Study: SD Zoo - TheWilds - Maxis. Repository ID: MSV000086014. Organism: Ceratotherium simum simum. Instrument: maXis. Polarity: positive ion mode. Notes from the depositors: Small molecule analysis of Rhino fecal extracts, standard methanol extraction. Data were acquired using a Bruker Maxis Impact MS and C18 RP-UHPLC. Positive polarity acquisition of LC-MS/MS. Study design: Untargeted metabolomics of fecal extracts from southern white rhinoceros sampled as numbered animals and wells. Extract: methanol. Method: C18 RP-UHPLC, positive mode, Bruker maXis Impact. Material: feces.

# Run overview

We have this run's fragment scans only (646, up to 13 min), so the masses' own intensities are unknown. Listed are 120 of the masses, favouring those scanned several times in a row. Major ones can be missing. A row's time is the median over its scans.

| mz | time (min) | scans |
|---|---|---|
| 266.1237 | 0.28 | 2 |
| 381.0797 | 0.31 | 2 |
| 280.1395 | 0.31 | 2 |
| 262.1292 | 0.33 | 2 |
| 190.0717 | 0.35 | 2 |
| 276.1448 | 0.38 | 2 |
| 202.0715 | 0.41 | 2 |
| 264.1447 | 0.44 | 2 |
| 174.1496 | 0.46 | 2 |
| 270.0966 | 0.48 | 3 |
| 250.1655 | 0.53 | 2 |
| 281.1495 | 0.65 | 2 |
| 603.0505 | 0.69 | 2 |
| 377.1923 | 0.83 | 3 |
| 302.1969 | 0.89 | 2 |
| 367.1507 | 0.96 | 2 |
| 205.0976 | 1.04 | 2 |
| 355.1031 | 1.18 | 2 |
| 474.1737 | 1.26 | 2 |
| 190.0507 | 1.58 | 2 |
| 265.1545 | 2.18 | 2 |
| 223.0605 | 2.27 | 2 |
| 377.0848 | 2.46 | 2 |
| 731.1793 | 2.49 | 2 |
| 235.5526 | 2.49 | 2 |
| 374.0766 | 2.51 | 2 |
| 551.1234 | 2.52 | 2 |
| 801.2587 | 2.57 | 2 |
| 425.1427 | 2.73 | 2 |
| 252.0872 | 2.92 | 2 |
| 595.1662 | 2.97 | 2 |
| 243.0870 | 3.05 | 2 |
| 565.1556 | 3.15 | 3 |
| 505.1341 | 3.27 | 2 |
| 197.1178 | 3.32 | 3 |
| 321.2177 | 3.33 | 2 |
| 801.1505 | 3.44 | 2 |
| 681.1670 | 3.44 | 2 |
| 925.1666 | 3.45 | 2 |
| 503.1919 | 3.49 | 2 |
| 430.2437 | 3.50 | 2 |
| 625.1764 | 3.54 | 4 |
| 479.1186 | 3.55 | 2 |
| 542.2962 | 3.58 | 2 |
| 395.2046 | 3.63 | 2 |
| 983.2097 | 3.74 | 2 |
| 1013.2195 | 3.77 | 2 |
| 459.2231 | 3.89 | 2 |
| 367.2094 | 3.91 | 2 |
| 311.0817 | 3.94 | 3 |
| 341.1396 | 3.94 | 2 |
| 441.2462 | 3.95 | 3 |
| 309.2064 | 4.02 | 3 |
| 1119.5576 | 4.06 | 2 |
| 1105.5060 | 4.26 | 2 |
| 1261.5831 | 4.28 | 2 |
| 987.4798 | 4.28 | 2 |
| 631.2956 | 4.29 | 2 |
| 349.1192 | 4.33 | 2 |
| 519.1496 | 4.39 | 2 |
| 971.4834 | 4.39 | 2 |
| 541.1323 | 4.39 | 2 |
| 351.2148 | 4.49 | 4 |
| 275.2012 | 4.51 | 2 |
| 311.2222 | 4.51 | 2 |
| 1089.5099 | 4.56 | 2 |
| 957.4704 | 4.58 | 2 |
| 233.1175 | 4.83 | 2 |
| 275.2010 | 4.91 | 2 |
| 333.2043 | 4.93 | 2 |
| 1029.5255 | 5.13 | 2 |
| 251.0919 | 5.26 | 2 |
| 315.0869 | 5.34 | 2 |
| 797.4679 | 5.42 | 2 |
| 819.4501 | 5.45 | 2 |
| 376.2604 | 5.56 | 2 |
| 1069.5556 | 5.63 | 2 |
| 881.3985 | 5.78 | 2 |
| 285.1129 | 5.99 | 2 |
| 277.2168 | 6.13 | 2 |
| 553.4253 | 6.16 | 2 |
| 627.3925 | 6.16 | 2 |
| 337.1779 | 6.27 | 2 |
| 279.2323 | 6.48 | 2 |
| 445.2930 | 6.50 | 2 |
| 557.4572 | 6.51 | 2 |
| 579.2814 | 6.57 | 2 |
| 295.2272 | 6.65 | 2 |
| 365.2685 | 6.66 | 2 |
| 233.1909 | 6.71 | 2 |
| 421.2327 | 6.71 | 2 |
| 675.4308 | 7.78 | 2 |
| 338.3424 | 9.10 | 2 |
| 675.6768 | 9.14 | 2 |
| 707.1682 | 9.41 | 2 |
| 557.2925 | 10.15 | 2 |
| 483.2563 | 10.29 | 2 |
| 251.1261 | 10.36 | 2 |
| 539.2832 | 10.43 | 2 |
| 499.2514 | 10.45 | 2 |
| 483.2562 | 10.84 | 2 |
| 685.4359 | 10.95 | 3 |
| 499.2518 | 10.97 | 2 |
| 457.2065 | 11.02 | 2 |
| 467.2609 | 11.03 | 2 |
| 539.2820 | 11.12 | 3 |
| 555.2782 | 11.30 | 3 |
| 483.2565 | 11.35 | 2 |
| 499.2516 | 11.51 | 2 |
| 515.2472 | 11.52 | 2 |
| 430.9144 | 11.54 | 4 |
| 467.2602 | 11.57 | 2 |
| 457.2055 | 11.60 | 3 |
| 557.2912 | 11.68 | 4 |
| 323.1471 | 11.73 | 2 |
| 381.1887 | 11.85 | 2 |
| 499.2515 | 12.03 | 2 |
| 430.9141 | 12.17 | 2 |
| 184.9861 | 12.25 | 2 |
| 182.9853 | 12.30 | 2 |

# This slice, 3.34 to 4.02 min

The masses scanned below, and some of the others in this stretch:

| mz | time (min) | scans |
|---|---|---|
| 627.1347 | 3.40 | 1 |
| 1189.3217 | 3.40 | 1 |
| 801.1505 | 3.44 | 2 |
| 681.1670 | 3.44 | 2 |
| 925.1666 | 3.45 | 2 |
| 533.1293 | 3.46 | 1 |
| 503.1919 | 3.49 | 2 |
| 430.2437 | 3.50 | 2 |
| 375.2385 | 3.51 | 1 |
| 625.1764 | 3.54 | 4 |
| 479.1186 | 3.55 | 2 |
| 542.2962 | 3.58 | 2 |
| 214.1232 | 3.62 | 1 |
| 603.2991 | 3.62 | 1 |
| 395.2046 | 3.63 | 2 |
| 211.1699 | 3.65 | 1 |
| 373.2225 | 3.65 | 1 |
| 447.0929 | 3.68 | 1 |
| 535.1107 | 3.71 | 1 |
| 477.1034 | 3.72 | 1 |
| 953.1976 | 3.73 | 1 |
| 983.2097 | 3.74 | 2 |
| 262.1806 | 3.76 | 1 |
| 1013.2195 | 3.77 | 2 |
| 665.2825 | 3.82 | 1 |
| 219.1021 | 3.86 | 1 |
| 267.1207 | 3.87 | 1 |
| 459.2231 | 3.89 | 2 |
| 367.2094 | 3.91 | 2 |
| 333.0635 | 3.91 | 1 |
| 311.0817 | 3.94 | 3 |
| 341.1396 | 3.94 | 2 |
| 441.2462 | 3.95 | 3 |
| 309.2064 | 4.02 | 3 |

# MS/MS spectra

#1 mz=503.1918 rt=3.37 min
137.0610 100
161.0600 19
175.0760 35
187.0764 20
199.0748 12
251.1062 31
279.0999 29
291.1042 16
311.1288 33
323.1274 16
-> The ion is C26H31O10+. (p = 1.00) Class: 2-arylbenzofuran flavonoids.

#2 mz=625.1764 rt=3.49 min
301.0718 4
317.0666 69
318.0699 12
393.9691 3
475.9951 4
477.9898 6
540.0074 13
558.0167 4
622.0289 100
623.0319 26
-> The ion is C28H33O16+. Some main peaks are unassigned, so the spectrum may be mixed.

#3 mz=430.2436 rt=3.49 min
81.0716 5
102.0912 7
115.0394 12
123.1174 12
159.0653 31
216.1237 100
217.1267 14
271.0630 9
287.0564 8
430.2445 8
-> Low-mass fragments fit 123.1174 C9H15+, 115.0394 C5H7O3+.

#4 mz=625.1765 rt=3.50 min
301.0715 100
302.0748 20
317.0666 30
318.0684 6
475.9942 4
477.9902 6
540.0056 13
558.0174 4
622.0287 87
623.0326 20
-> Precursor loses C12H20O10 to 301.0715. Tentative composition C28H33O16+.

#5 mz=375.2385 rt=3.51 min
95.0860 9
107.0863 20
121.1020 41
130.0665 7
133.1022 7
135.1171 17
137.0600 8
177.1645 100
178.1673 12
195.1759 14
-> Precursor loses C6H12O6 to 195.1759. Tentatively Tsangane L 3-glucoside, CC1=C(CCC(C)O)C(C)(C)CC(OC2OC(CO)C(O)C(O)C2O)C1 or a related isomer (C19H34O7, [M+H]+). (p = 0.62). Class: Prenol lipids.
Candidates for C19H34O7 [M+H]+, with the chance of each:
0.32 Tsangane L 3-glucoside, CC1=C(CCC(C)O)C(C)(C)CC(OC2OC(CO)C(O)C(O)C2O)C1
0.12 CC1=C(CCC(C)OC2OC(CO)C(O)C(O)C2O)C(C)(C)CC(O)C1
0.56 other

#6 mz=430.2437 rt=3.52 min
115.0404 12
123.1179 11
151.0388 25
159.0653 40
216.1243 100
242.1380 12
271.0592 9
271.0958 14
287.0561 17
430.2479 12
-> Tentative composition C21H36NO8+. The call may need more than this one scan. (p = 0.61)

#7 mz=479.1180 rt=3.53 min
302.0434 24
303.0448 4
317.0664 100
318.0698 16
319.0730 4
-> The ion is C22H23O12+. (p = 1.00) Class: Flavonoids.

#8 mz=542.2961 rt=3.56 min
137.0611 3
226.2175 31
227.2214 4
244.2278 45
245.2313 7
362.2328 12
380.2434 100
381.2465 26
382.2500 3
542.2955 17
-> Precursor loses C6H10O5 to 380.2434, C6H12O6 to 362.2328.

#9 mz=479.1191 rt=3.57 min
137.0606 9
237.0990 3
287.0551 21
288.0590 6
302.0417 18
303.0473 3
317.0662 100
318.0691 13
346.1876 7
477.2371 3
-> Precursor loses C6H10O5 to 317.0662. The ion is C22H23O12+. (p = 0.98) Class: Flavonoids. This scan alone may not settle the call.

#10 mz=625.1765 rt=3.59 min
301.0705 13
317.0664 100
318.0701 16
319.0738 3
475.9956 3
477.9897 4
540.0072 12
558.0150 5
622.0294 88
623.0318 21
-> Precursor loses C12H20O10 to 301.0705. The ion is C28H33O16+.

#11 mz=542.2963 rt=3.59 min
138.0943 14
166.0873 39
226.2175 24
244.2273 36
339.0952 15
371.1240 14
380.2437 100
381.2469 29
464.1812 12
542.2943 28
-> Precursor loses C6H10O5 to 380.2437. Tentative composition C27H44NO10+. (p = 0.54)

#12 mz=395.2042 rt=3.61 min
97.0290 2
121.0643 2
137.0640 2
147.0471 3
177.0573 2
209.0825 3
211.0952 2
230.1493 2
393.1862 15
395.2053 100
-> The ion is C19H32NaO7+. This ion alone may not settle the call.

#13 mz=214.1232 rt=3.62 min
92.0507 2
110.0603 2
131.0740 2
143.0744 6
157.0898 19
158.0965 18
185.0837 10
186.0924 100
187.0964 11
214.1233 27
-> C14H16NO+; most likely C14H15NO as [M+H]+. No structure assigned. (p = 0.96)

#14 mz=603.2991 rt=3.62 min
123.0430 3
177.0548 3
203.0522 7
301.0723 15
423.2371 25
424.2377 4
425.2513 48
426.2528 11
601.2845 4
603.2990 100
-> Precursor loses C6H12O6 to 423.2371. The ion is C27H48NaO13+. This scan alone may not settle the call.

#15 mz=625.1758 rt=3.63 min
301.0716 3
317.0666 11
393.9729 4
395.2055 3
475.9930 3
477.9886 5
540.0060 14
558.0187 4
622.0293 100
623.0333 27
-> The ion is C28H33O16+. Some main peaks are unassigned, so the spectrum may be mixed.

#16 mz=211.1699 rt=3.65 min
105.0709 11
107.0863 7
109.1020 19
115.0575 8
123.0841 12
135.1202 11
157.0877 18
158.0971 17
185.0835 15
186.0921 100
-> Tentative composition C13H23O2+. The call may need more than this one scan. Some main peaks are unassigned, so the spectrum may be mixed.

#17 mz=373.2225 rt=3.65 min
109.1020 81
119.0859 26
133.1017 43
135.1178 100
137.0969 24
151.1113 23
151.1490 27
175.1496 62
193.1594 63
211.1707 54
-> Precursor loses C6H10O5 to 211.1707, C6H12O6 to 193.1594. C19H33O7+; most likely C19H32O7 as [M+H]+. No structure assigned. (p = 0.96). Class: Fatty Acyls.
Candidates for C19H32O7 [M+H]+, with the chance of each:
0.12 CC1=CC(=O)CC(C)(C)C1CCC(C)OC1OC(CO)C(O)C(O)C1O
0.88 other

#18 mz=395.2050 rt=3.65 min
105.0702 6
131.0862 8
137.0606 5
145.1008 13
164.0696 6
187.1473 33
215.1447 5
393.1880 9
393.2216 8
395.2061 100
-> Elutes with scan 17, and the two masses fit one molecule, C19H32O7, as [M+H]+ there and [M+Na]+ here. The ion is then C19H32NaO7+.

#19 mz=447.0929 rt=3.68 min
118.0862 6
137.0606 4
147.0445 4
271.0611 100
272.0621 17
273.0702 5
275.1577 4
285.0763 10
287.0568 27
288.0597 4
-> Precursor loses C6H8O6 to 271.0611. [M+H]+ of C21H18O11; probably apigenin-7-O-glucuronide, O=C(O)C1OC(Oc2cc(O)c3c(=O)cc(-c4ccc(O)cc4)oc3c2)C(O)C(O)C1O or a near isomer. (p = 0.72). Class: Flavonoids.
Candidates for C21H18O11 [M+H]+, with the chance of each:
0.17 apigenin-7-O-glucuronide, O=C(O)C1OC(Oc2cc(O)c3c(=O)cc(-c4ccc(O)cc4)oc3c2)C(O)C(O)C1O
0.08 baicalin, O=C(O)C1OC(Oc2cc3oc(-c4ccccc4)cc(=O)c3c(O)c2O)C(O)C(O)C1O
0.75 other

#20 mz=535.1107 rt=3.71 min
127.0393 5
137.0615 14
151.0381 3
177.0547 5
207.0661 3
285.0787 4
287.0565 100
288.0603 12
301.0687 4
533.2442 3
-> The ion is C24H23O14+. (p = 0.97)

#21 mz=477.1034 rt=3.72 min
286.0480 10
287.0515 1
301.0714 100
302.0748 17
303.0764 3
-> The ion is C22H21O12+. (p = 1.00) Class: Flavonoids.

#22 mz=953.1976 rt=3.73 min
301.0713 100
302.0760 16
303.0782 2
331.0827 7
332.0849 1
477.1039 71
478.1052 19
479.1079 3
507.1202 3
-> Tentative composition C44H41O24+. (p = 0.64)

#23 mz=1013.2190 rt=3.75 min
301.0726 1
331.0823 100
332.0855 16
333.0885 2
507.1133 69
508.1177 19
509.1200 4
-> The ion is C46H45O26+.

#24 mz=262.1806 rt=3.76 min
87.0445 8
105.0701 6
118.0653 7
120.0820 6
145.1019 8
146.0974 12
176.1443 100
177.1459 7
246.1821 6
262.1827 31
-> C16H24NO2+; most likely C16H23NO2 as [M+H]+. No structure assigned. (p = 0.82)

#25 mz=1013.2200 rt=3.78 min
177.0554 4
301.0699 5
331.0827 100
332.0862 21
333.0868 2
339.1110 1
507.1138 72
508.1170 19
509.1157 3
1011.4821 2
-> The ion is C46H45O26+.

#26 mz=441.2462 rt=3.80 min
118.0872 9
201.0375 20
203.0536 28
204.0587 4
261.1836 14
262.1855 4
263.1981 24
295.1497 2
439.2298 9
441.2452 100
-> Precursor loses C6H12O6 to 261.1836. Low-mass fragments fit 118.0872 C5H12NO2+.

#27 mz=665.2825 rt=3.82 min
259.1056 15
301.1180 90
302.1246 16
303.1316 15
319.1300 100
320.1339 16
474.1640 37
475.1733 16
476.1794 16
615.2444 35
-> Tentative composition C34H41N4O10+. (p = 0.63)

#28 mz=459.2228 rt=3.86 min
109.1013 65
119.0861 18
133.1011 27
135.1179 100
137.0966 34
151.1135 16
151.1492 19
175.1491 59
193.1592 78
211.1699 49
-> Precursor loses C12H20O10 to 135.1179. Tentatively CC1=CC(=O)CC(C)(C)C1CCC(C)OC1OC(COC(=O)CC(=O)O)C(O)C(O)C1O or a related isomer (C22H34O10, [M+H]+). (p = 0.67) Class: Fatty Acyls.

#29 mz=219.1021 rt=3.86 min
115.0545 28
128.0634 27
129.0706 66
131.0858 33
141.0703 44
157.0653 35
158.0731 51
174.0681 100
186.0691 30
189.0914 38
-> The ion is C13H15O3+. (p = 1.00)

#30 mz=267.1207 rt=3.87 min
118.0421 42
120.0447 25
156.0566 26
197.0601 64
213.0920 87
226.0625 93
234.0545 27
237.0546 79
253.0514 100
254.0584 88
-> Low-mass fragments fit 156.0566 C9H6N3+.

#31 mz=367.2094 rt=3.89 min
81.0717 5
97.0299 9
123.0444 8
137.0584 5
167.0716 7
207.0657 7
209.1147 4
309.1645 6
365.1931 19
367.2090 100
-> Unassigned.

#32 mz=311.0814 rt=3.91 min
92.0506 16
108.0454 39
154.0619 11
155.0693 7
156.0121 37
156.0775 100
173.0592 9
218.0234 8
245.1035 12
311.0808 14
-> The ion is C12H15N4O4S+. (p = 1.00) Class: Benzene and substituted derivatives.

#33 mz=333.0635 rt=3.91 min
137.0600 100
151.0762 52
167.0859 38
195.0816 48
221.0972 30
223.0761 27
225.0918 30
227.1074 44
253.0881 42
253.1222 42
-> The ion is C12H14N4NaO4S+. This ion alone may not settle the call.

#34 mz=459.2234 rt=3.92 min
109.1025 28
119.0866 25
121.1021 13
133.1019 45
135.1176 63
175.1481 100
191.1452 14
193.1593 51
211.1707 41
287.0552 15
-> Precursor loses C12H20O10 to 135.1176. The ion is C22H35O10+. (p = 1.00) Class: Fatty Acyls.

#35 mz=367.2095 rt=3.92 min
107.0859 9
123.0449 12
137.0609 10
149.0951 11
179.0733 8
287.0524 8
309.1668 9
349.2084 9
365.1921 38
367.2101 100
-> Tentative composition C18H32NaO6+. This scan alone may not settle the call.

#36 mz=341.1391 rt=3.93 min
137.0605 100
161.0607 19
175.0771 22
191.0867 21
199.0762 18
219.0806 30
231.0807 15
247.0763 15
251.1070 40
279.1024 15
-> The ion is C20H21O5+. (p = 1.00).
Candidates for C20H22O6 [M+H-H2O]+, with the chance of each:
0.09 Dehydrodiconiferyl alcohol, COc1cc(C2Oc3c(OC)cc(C=CCO)cc3C2CO)ccc1O
0.03 COc1cc(C2Oc3cc(C=CCO)cc(OC)c3C2CO)ccc1O
0.88 other

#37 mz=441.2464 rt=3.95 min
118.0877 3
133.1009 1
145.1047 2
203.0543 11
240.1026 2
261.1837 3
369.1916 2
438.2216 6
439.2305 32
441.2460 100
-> Precursor loses C6H12O6 to 261.1837. Tentative composition C21H38NaO8+. This scan alone may not settle the call.

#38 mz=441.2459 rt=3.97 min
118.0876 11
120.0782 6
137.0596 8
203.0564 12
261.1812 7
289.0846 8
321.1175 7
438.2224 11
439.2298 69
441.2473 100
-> Tentative composition C21H38NaO8+. This scan alone may not settle the call.

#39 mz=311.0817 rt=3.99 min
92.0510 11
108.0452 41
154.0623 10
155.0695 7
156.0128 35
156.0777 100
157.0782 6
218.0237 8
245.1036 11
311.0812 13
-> [M+H]+ of C12H14N4O4S, probably Sulfadimethoxine, COc1cc(NS(=O)(=O)c2ccc(N)cc2)nc(OC)n1. (p = 0.76). Class: Benzene and substituted derivatives.
Candidates for C12H14N4O4S [M+H]+, with the chance of each:
0.76 Sulfadimethoxine, COc1cc(NS(=O)(=O)c2ccc(N)cc2)nc(OC)n1
0.09 sulphamoprine, COc1cc(OC)nc(NS(=O)(=O)c2ccc(N)cc2)n1
0.05 Sulfadoxine, COc1ncnc(NS(=O)(=O)c2ccc(N)cc2)c1OC
0.10 other

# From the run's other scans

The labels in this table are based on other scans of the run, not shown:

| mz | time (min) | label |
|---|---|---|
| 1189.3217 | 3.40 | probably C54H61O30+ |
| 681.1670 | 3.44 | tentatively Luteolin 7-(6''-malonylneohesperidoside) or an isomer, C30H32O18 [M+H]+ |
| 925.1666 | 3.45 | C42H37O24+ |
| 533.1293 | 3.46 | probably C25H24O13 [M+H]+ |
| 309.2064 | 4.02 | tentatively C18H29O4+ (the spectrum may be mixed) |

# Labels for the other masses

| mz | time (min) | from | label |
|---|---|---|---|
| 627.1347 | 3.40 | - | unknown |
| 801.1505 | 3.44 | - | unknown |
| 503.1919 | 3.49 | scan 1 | C26H31O10+ |
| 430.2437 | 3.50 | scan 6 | tentatively C21H36NO8+ |
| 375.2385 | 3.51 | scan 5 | tentatively Tsangane L 3-glucoside or an isomer, C19H34O7 [M+H]+ |
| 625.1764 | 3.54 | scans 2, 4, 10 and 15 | probably C28H33O16+ (the spectrum may be mixed) |
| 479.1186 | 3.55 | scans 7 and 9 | C22H23O12+ |
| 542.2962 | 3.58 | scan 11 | tentatively C27H44NO10+ |
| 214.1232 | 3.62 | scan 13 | probably C14H15NO [M+H]+ |
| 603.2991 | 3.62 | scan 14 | probably C27H48NaO13+ |
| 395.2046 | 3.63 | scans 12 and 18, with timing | probably [M+Na]+ of the molecule that gives 373.2225 (C19H32O7) |
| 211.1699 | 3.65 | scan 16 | tentatively C13H23O2+ (the spectrum may be mixed) |
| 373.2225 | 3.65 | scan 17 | probably C19H32O7 [M+H]+ |
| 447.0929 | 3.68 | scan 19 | likely apigenin-7-O-glucuronide or an isomer, C21H18O11 [M+H]+ |
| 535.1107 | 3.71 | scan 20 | C24H23O14+ |
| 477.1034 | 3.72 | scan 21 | C22H21O12+ |
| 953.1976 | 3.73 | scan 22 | tentatively C44H41O24+ |
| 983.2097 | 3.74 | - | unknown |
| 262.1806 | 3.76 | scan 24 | probably C16H23NO2 [M+H]+ |
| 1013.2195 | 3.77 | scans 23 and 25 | probably C46H45O26+ |
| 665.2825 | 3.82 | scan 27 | tentatively C34H41N4O10+ |
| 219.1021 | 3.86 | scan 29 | C13H15O3+ |
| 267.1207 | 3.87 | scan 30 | unknown |
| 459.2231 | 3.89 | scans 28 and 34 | tentatively CC1=CC(=O)CC(C)(C)C1CCC(C)OC1OC(COC(=O)CC(=O)O)C(O)C(O)C1O or an isomer, C22H34O10 [M+H]+ |
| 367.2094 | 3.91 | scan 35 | tentatively C18H32NaO6+ |
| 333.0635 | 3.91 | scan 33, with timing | probably [M+Na]+ of the molecule that gives 311.0817 (likely Sulfadimethoxine), often an added standard |
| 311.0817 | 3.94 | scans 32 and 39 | likely Sulfadimethoxine, C12H14N4O4S [M+H]+, often an added standard |
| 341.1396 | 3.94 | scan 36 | C20H21O5+ |
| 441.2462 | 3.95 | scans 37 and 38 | tentatively C21H38NaO8+ |

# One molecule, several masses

- At 3.65 min, 2 masses probably come from one molecule, C19H32O7: 373.2225 [M+H]+ and 395.2046 [M+Na]+.
- At 3.94 min, 2 masses probably come from one molecule, likely Sulfadimethoxine (C12H14N4O4S), often an added standard: 311.0817 [M+H]+ and 333.0635 [M+Na]+.